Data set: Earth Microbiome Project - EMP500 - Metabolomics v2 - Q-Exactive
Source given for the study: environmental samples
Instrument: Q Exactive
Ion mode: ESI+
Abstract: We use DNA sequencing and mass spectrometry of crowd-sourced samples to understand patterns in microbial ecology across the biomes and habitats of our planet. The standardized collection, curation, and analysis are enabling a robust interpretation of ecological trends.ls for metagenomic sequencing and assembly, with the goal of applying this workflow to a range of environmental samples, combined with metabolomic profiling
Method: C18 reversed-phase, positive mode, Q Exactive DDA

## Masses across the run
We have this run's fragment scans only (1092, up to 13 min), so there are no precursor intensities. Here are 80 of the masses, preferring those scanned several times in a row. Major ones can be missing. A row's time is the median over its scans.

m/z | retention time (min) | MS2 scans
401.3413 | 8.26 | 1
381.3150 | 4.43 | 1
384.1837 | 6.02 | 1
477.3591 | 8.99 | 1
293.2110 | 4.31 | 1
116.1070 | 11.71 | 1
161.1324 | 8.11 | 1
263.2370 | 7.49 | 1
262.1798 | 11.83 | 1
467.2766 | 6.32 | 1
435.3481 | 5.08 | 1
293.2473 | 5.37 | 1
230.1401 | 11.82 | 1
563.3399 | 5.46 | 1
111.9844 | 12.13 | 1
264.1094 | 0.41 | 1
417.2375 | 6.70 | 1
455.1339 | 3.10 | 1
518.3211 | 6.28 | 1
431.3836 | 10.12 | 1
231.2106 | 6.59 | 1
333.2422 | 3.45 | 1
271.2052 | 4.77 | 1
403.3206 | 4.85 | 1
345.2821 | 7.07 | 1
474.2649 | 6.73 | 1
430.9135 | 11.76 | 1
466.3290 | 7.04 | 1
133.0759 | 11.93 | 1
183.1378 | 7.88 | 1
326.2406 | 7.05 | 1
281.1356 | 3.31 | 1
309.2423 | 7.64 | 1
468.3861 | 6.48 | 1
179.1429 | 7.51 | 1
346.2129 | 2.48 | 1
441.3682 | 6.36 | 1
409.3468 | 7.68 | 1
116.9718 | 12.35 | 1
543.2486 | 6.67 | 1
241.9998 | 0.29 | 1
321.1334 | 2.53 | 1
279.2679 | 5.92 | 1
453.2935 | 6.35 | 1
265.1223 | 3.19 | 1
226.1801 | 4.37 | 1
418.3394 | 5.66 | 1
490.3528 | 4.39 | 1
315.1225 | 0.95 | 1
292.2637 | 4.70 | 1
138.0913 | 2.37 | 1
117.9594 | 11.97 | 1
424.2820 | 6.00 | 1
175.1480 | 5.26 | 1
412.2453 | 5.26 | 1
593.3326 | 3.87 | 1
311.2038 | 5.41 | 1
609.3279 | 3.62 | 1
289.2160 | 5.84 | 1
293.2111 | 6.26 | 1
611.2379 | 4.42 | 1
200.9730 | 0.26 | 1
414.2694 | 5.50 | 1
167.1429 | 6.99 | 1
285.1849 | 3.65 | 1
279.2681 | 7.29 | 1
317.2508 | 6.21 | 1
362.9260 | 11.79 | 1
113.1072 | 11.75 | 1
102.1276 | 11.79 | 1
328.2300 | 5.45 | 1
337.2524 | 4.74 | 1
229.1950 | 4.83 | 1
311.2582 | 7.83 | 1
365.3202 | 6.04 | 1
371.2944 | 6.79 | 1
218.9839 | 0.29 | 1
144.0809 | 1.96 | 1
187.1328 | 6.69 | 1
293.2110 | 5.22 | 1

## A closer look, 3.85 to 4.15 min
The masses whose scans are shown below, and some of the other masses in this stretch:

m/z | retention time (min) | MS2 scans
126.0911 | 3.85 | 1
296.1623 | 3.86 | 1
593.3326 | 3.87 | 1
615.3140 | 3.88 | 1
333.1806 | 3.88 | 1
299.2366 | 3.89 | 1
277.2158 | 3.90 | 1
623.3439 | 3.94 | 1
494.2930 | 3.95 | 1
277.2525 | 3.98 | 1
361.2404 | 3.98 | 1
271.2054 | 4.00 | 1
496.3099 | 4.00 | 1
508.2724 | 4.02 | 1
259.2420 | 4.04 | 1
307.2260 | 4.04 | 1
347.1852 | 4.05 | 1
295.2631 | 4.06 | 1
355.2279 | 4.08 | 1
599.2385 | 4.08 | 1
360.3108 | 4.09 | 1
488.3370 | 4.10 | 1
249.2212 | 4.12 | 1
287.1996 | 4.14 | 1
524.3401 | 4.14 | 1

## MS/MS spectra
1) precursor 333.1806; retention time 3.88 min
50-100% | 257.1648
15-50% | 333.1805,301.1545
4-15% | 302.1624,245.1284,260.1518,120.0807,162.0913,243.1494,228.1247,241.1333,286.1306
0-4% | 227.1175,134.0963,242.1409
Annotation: Ion C18H25N2O4+, likely [M+H]+ of C18H24N2O4; structure open. (p = 0.98).
Peak assignments:
m/z 120.0807 C8H10N+
m/z 162.0913 C10H12NO+
m/z 241.1333 C15H17N2O+
m/z 243.1494 C15H19N2O+
m/z 245.1284 C14H17N2O2+
m/z 257.1648 C16H21N2O+
m/z 301.1545 C17H21N2O3+
m/z 302.1624 C17H22N2O3+•
m/z 333.1805 C18H25N2O4+ precursor

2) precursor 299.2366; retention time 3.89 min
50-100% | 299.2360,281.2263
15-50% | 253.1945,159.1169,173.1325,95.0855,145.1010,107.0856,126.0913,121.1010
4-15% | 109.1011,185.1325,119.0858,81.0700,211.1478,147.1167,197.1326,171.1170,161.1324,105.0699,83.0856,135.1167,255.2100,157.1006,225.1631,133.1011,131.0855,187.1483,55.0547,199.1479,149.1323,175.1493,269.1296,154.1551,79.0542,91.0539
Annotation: The ion is C21H31O+. (p = 1.00). Likely class: Steroids and steroid derivatives.
Peak assignments:
m/z 55.0547 C4H7+
m/z 79.0542 C6H7+
m/z 81.0700 C6H9+
m/z 83.0856 C6H11+
m/z 91.0539 C7H7+
m/z 95.0855 C7H11+
m/z 105.0699 C8H9+
m/z 107.0856 C8H11+
m/z 109.1011 C8H13+
m/z 119.0858 C9H11+
m/z 131.0855 C10H11+
m/z 133.1011 C10H13+
m/z 145.1010 C11H13+
m/z 147.1167 C11H15+
m/z 149.1323 C11H17+
m/z 157.1006 C12H13+
m/z 159.1169 C12H15+
m/z 161.1324 C12H17+
m/z 171.1170 C13H15+
m/z 173.1325 C13H17+
m/z 185.1325 C14H17+
m/z 187.1483 C14H19+
m/z 197.1326 C15H17+
m/z 199.1479 C15H19+
m/z 211.1478 C16H19+
m/z 225.1631 C17H21+
m/z 253.1945 C19H25+
m/z 255.2100 C19H27+
m/z 281.2263 C21H29+
m/z 299.2360 C21H31O+ precursor

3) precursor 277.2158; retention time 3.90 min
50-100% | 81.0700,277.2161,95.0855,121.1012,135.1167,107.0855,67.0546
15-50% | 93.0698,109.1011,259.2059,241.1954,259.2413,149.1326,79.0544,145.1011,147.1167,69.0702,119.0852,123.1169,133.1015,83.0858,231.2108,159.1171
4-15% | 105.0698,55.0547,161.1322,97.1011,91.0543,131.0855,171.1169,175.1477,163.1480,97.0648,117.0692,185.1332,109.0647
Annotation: The ion is C18H29O2+. (p = 1.00). Likely class: Fatty Acyls.
Peak assignments:
m/z 55.0547 C4H7+
m/z 67.0546 C5H7+
m/z 69.0702 C5H9+
m/z 79.0544 C6H7+
m/z 81.0700 C6H9+
m/z 83.0858 C6H11+
m/z 91.0543 C7H7+
m/z 93.0698 C7H9+
m/z 95.0855 C7H11+
m/z 97.0648 C6H9O+
m/z 97.1011 C7H13+
m/z 105.0698 C8H9+
m/z 107.0855 C8H11+
m/z 109.0647 C7H9O+
m/z 109.1011 C8H13+
m/z 117.0692 C9H9+
m/z 119.0852 C9H11+
m/z 123.1169 C9H15+
m/z 131.0855 C10H11+
m/z 133.1015 C10H13+
m/z 145.1011 C11H13+
m/z 147.1167 C11H15+
m/z 149.1326 C11H17+
m/z 159.1171 C12H15+
m/z 161.1322 C12H17+
m/z 163.1480 C12H19+
m/z 175.1477 C13H19+
m/z 231.2108 C17H27+
m/z 241.1954 C18H25+
m/z 259.2059 C18H27O+
m/z 277.2161 C18H29O2+ precursor

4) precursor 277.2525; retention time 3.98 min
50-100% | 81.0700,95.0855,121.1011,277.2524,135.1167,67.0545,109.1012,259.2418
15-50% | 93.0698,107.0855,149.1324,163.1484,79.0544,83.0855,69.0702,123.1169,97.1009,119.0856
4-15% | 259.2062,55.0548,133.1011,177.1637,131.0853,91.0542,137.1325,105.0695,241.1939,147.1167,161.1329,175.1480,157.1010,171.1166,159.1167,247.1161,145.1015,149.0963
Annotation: The ion is C19H33O+. (p = 1.00).
Peak assignments:
m/z 55.0548 C4H7+
m/z 67.0545 C5H7+
m/z 69.0702 C5H9+
m/z 79.0544 C6H7+
m/z 81.0700 C6H9+
m/z 83.0855 C6H11+
m/z 91.0542 C7H7+
m/z 93.0698 C7H9+
m/z 95.0855 C7H11+
m/z 97.1009 C7H13+
m/z 105.0695 C8H9+
m/z 107.0855 C8H11+
m/z 109.1012 C8H13+
m/z 119.0856 C9H11+
m/z 123.1169 C9H15+
m/z 131.0853 C10H11+
m/z 133.1011 C10H13+
m/z 137.1325 C10H17+
m/z 145.1015 C11H13+
m/z 147.1167 C11H15+
m/z 149.0963 C10H13O+
m/z 149.1324 C11H17+
m/z 161.1329 C12H17+
m/z 163.1484 C12H19+
m/z 175.1480 C13H19+
m/z 177.1637 C13H21+
m/z 259.2418 C19H31+
m/z 277.2524 C19H33O+ precursor

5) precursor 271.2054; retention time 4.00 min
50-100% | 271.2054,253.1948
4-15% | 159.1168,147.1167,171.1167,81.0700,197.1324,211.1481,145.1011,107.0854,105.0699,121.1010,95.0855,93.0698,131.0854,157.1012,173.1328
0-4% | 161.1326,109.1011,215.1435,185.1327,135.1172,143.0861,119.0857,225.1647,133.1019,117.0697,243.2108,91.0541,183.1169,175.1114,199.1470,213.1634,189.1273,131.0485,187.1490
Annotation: The ion is C19H27O+. (p = 1.00). Likely class: Steroids and steroid derivatives.
Peak assignments:
m/z 81.0700 C6H9+
m/z 91.0541 C7H7+
m/z 93.0698 C7H9+
m/z 95.0855 C7H11+
m/z 105.0699 C8H9+
m/z 107.0854 C8H11+
m/z 109.1011 C8H13+
m/z 117.0697 C9H9+
m/z 119.0857 C9H11+
m/z 131.0485 C9H7O+
m/z 131.0854 C10H11+
m/z 133.1019 C10H13+
m/z 143.0861 C11H11+
m/z 145.1011 C11H13+
m/z 147.1167 C11H15+
m/z 157.1012 C12H13+
m/z 159.1168 C12H15+
m/z 161.1326 C12H17+
m/z 171.1167 C13H15+
m/z 173.1328 C13H17+
m/z 175.1114 C12H15O+
m/z 183.1169 C14H15+
m/z 185.1327 C14H17+
m/z 189.1273 C13H17O+
m/z 197.1324 C15H17+
m/z 211.1481 C16H19+
m/z 213.1634 C16H21+
m/z 215.1435 C15H19O+
m/z 243.2108 C18H27+
m/z 253.1948 C19H25+
m/z 271.2054 C19H27O+ precursor

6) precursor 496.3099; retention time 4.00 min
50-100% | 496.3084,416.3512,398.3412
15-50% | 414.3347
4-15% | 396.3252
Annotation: Tentative composition C27H46NO5S+. (p = 0.60). Likely class: Steroids and steroid derivatives.
Peak assignments:
m/z 396.3252 C27H42NO+
m/z 398.3412 C27H44NO+
m/z 416.3512 C27H46NO2+
m/z 496.3084 C27H46NO5S+ precursor
Chance of each structure for C27H45NO5S [M+H]+:
10% CC(C)CCCC(C)C1CCC2C3CC(=NO)C4=CC(OS(=O)(=O)O)CCC4(C)C3CCC12C
5% CC1CCC2C(C)C3CCC4C(CC5C4CC(O)C4CC(OS(=O)(=O)O)CCC45C)C3CN2C1 (in silico)
85% none of these

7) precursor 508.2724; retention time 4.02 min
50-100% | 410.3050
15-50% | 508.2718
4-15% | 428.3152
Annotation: Tentative composition C27H42NO6S+. (p = 0.65). Likely class: Steroids and steroid derivatives.
Peak assignments:
m/z 410.3050 C27H40NO2+
m/z 428.3152 C27H42NO3+
m/z 508.2718 C27H42NO6S+ precursor

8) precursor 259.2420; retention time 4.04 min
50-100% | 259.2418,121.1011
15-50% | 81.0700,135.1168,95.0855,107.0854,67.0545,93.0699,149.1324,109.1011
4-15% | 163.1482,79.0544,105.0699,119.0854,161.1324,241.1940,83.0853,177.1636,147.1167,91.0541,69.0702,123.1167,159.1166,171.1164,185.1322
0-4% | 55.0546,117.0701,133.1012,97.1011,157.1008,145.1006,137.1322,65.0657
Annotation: The ion is C19H31+. (p = 1.00).
Peak assignments:
m/z 55.0546 C4H7+
m/z 67.0545 C5H7+
m/z 69.0702 C5H9+
m/z 79.0544 C6H7+
m/z 81.0700 C6H9+
m/z 83.0853 C6H11+
m/z 91.0541 C7H7+
m/z 93.0699 C7H9+
m/z 95.0855 C7H11+
m/z 97.1011 C7H13+
m/z 105.0699 C8H9+
m/z 107.0854 C8H11+
m/z 109.1011 C8H13+
m/z 117.0701 C9H9+
m/z 119.0854 C9H11+
m/z 123.1167 C9H15+
m/z 133.1012 C10H13+
m/z 137.1322 C10H17+
m/z 145.1006 C11H13+
m/z 147.1167 C11H15+
m/z 149.1324 C11H17+
m/z 159.1166 C12H15+
m/z 161.1324 C12H17+
m/z 163.1482 C12H19+
m/z 177.1636 C13H21+
m/z 259.2418 C19H31+ precursor

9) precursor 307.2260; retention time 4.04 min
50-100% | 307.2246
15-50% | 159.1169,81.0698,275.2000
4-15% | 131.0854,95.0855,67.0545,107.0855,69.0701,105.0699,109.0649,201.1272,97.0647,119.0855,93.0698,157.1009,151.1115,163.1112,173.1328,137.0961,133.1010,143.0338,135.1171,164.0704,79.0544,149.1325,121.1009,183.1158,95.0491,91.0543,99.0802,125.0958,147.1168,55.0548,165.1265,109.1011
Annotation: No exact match. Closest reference: FA 18:3;O2 ([M+H-H2O]+ 293.2111), shifted by +14.0157 (+CH2). That gives C19H31O3+. Suggests one more CH2 (methylated form or homolog). The scaffold is a hypothesis.
Peak assignments:
m/z 55.0548 C4H7+
m/z 67.0545 C5H7+
m/z 69.0701 C5H9+
m/z 79.0544 C6H7+
m/z 81.0698 C6H9+
m/z 91.0543 C7H7+
m/z 93.0698 C7H9+
m/z 95.0491 C6H7O+
m/z 95.0855 C7H11+
m/z 97.0647 C6H9O+
m/z 99.0802 C6H11O+
m/z 105.0699 C8H9+
m/z 107.0855 C8H11+
m/z 109.0649 C7H9O+
m/z 109.1011 C8H13+
m/z 119.0855 C9H11+
m/z 125.0958 C8H13O+
m/z 131.0854 C10H11+
m/z 133.1010 C10H13+
m/z 137.0961 C9H13O+
m/z 147.1168 C11H15+
m/z 149.1325 C11H17+
m/z 151.1115 C10H15O+
m/z 157.1009 C12H13+
m/z 159.1169 C12H15+
m/z 163.1112 C11H15O+
m/z 165.1265 C11H17O+
m/z 173.1328 C13H17+
m/z 275.2000 C18H27O2+
m/z 307.2246 C19H31O3+ precursor

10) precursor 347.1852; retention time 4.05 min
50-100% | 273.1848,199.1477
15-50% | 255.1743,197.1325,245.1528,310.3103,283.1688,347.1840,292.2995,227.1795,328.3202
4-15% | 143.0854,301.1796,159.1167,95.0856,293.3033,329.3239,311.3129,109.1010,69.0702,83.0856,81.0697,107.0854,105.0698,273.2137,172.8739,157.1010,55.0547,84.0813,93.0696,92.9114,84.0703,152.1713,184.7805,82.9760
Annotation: The ion is C20H27O5+. (p = 0.99).
Peak assignments:
m/z 55.0547 C4H7+
m/z 69.0702 C5H9+
m/z 81.0697 C6H9+
m/z 83.0856 C6H11+
m/z 93.0696 C7H9+
m/z 95.0856 C7H11+
m/z 105.0698 C8H9+
m/z 107.0854 C8H11+
m/z 109.1010 C8H13+
m/z 143.0854 C11H11+
m/z 157.1010 C12H13+
m/z 159.1167 C12H15+
m/z 197.1325 C15H17+
m/z 199.1477 C15H19+
m/z 227.1795 C17H23+
m/z 245.1528 C16H21O2+
m/z 255.1743 C18H23O+
m/z 273.1848 C18H25O2+
m/z 283.1688 C19H23O2+
m/z 301.1796 C19H25O3+
m/z 347.1840 C20H27O5+ precursor
Chance of each structure for C20H26O5 [M+H]+:
17% Gibberellin A24, C=C1CC23CC1CCC2C1(C=O)CCCC(C)(C(=O)O)C1C3C(=O)O
83% none of these

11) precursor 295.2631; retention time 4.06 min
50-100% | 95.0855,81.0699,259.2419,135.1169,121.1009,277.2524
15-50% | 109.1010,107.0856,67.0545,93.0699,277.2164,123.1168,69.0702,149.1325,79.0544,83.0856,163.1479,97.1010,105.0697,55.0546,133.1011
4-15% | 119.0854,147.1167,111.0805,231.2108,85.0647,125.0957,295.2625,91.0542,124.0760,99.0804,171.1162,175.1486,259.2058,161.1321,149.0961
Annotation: The ion is C19H35O2+. (p = 1.00). Likely class: Fatty Acyls.
Peak assignments:
m/z 55.0546 C4H7+
m/z 67.0545 C5H7+
m/z 69.0702 C5H9+
m/z 79.0544 C6H7+
m/z 81.0699 C6H9+
m/z 83.0856 C6H11+
m/z 85.0647 C5H9O+
m/z 91.0542 C7H7+
m/z 93.0699 C7H9+
m/z 95.0855 C7H11+
m/z 97.1010 C7H13+
m/z 99.0804 C6H11O+
m/z 105.0697 C8H9+
m/z 107.0856 C8H11+
m/z 109.1010 C8H13+
m/z 111.0805 C7H11O+
m/z 119.0854 C9H11+
m/z 123.1168 C9H15+
m/z 125.0957 C8H13O+
m/z 133.1011 C10H13+
m/z 147.1167 C11H15+
m/z 149.0961 C10H13O+
m/z 149.1325 C11H17+
m/z 161.1321 C12H17+
m/z 163.1479 C12H19+
m/z 231.2108 C17H27+
m/z 259.2419 C19H31+
m/z 277.2524 C19H33O+
m/z 295.2625 C19H35O2+ precursor

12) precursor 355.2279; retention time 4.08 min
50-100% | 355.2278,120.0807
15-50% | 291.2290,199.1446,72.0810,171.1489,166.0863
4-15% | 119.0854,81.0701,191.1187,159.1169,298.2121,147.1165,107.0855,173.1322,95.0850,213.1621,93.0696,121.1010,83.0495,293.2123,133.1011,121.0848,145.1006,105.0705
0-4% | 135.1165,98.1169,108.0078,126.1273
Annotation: By mass alone: 173.1322 C13H17+, 159.1169 C12H15+, 147.1165 C11H15+, 133.1011 C10H13+, 120.0807 C8H10N+, 119.0854 C9H11+, 107.0855 C8H11+, 93.0696 C7H9+, 83.0495 C5H7O+, 81.0701 C6H9+, 72.0810 C4H10N+.

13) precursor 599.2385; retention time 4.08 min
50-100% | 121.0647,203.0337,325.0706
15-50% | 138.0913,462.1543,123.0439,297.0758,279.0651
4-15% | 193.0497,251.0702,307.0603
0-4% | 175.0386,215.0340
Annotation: Ion C34H35N2O8+, likely [M+H]+ of C34H34N2O8; structure open. (p = 0.98).
Peak assignments:
m/z 121.0647 C8H9O+
m/z 123.0439 C7H7O2+
m/z 138.0913 C8H12NO+
m/z 193.0497 C10H9O4+
m/z 203.0337 C11H7O4+
m/z 251.0702 C16H11O3+
m/z 279.0651 C17H11O4+
m/z 297.0758 C17H13O5+
m/z 307.0603 C18H11O5+
m/z 325.0706 C18H13O6+
m/z 462.1543 C26H24NO7+
Chance of each structure for C34H34N2O8 [M+H]+:
16% O=C(NCCc1ccc(O)cc1)C(=Cc1ccc(O)c(O)c1)C(Cc1ccc(O)c(O)c1)C(=O)NCCc1ccc(O)cc1 (in silico)
4% O=C(NCCc1ccc(O)cc1)C1Cc2cc(O)c(O)cc2C(c2ccc(O)c(O)c2)C1C(=O)NCCc1ccc(O)cc1 (in silico)
80% none of these

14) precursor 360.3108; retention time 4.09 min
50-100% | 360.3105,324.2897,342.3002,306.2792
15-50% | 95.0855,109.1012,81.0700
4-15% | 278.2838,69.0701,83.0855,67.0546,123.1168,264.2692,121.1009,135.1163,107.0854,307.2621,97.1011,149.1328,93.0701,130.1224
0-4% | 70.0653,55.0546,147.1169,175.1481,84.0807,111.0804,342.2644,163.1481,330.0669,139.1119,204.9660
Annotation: Ion C20H42NO4+, likely [M+H]+ of C20H41NO4; structure open. (p = 0.95). Likely class: Sphingolipids.
Peak assignments:
m/z 55.0546 C4H7+
m/z 67.0546 C5H7+
m/z 69.0701 C5H9+
m/z 70.0653 C4H8N+
m/z 81.0700 C6H9+
m/z 83.0855 C6H11+
m/z 93.0701 C7H9+
m/z 95.0855 C7H11+
m/z 97.1011 C7H13+
m/z 107.0854 C8H11+
m/z 109.1012 C8H13+
m/z 123.1168 C9H15+
m/z 130.1224 C7H16NO+
m/z 147.1169 C11H15+
m/z 149.1328 C11H17+
m/z 175.1481 C13H19+
m/z 264.2692 C18H34N+
m/z 278.2838 C19H36N+
m/z 306.2792 C20H36NO+
m/z 307.2621 C20H35O2+
m/z 324.2897 C20H38NO2+
m/z 342.3002 C20H40NO3+
m/z 360.3105 C20H42NO4+ precursor

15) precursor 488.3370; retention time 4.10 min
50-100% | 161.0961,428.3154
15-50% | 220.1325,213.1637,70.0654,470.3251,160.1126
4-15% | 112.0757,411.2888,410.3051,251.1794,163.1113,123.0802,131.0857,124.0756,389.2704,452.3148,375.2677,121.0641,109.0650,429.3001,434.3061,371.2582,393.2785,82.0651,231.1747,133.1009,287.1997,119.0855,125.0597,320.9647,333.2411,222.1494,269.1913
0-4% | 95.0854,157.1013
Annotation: The ion is C29H46NO5+. (p = 0.98). Likely class: Steroids and steroid derivatives.
Peak assignments:
m/z 70.0654 C4H8N+
m/z 82.0651 C5H8N+
m/z 109.0650 C7H9O+
m/z 112.0757 C6H10NO+
m/z 119.0855 C9H11+
m/z 121.0641 C8H9O+
m/z 123.0802 C8H11O+
m/z 124.0756 C7H10NO+
m/z 125.0597 C7H9O2+
m/z 131.0857 C10H11+
m/z 133.1009 C10H13+
m/z 160.1126 C11H14N+
m/z 161.0961 C11H13O+
m/z 163.1113 C11H15O+
m/z 213.1637 C16H21+
m/z 220.1325 C13H18NO2+
m/z 222.1494 C13H20NO2+
m/z 231.1747 C16H23O+
m/z 251.1794 C19H23+
m/z 287.1997 C19H27O2+
m/z 371.2582 C24H35O3+
m/z 375.2677 C27H35O+
m/z 393.2785 C27H37O2+
m/z 410.3051 C27H40NO2+
m/z 411.2888 C27H39O3+
m/z 428.3154 C27H42NO3+
m/z 429.3001 C27H41O4+
m/z 434.3061 C29H40NO2+
m/z 452.3148 C29H42NO3+
m/z 470.3251 C29H44NO4+

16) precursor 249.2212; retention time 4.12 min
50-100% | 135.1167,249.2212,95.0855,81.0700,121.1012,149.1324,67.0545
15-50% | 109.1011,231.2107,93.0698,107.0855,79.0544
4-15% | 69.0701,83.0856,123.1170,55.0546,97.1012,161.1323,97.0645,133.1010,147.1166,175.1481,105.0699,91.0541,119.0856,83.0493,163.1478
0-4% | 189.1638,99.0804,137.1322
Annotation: The ion is C17H29O+. (p = 1.00).
Peak assignments:
m/z 55.0546 C4H7+
m/z 67.0545 C5H7+
m/z 69.0701 C5H9+
m/z 79.0544 C6H7+
m/z 81.0700 C6H9+
m/z 83.0493 C5H7O+
m/z 83.0856 C6H11+
m/z 91.0541 C7H7+
m/z 93.0698 C7H9+
m/z 95.0855 C7H11+
m/z 97.0645 C6H9O+
m/z 97.1012 C7H13+
m/z 105.0699 C8H9+
m/z 107.0855 C8H11+
m/z 109.1011 C8H13+
m/z 119.0856 C9H11+
m/z 123.1170 C9H15+
m/z 133.1010 C10H13+
m/z 147.1166 C11H15+
m/z 149.1324 C11H17+
m/z 161.1323 C12H17+
m/z 163.1478 C12H19+
m/z 175.1481 C13H19+
m/z 231.2107 C17H27+
m/z 249.2212 C17H29O+ precursor

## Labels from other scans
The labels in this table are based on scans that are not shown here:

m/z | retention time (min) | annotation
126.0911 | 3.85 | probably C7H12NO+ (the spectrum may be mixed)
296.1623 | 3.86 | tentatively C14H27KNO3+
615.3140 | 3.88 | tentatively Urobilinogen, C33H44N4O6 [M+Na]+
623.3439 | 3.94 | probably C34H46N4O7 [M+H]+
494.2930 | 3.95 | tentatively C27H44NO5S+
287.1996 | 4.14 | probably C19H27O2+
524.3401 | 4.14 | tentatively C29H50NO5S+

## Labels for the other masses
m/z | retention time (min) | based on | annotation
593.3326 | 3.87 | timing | probably [M+H]+ of the molecule that gives 615.3140 (tentatively Urobilinogen)
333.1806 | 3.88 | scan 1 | probably C18H24N2O4 [M+H]+
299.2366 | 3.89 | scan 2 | C21H31O+
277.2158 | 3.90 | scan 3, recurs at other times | C18H29O2+ (perhaps background, or a peak's tail)
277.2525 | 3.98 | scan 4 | C19H33O+
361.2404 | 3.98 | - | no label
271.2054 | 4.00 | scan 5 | C19H27O+
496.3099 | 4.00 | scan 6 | tentatively C27H46NO5S+
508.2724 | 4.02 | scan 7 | tentatively C27H42NO6S+
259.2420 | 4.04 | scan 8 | C19H31+
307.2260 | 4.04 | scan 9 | C19H31O3+
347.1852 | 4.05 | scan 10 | C20H27O5+
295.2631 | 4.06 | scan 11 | C19H35O2+
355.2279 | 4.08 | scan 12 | no label
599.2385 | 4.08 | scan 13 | probably C34H34N2O8 [M+H]+
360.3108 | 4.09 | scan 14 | probably C20H41NO4 [M+H]+
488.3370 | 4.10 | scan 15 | C29H46NO5+
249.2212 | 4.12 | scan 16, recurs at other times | C17H29O+ (perhaps background, or a peak's tail)

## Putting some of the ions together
- At 3.88 min, 2 masses probably come from one molecule, tentatively Urobilinogen (C33H44N4O6): 615.3140 [M+Na]+ and 593.3326 [M+H]+.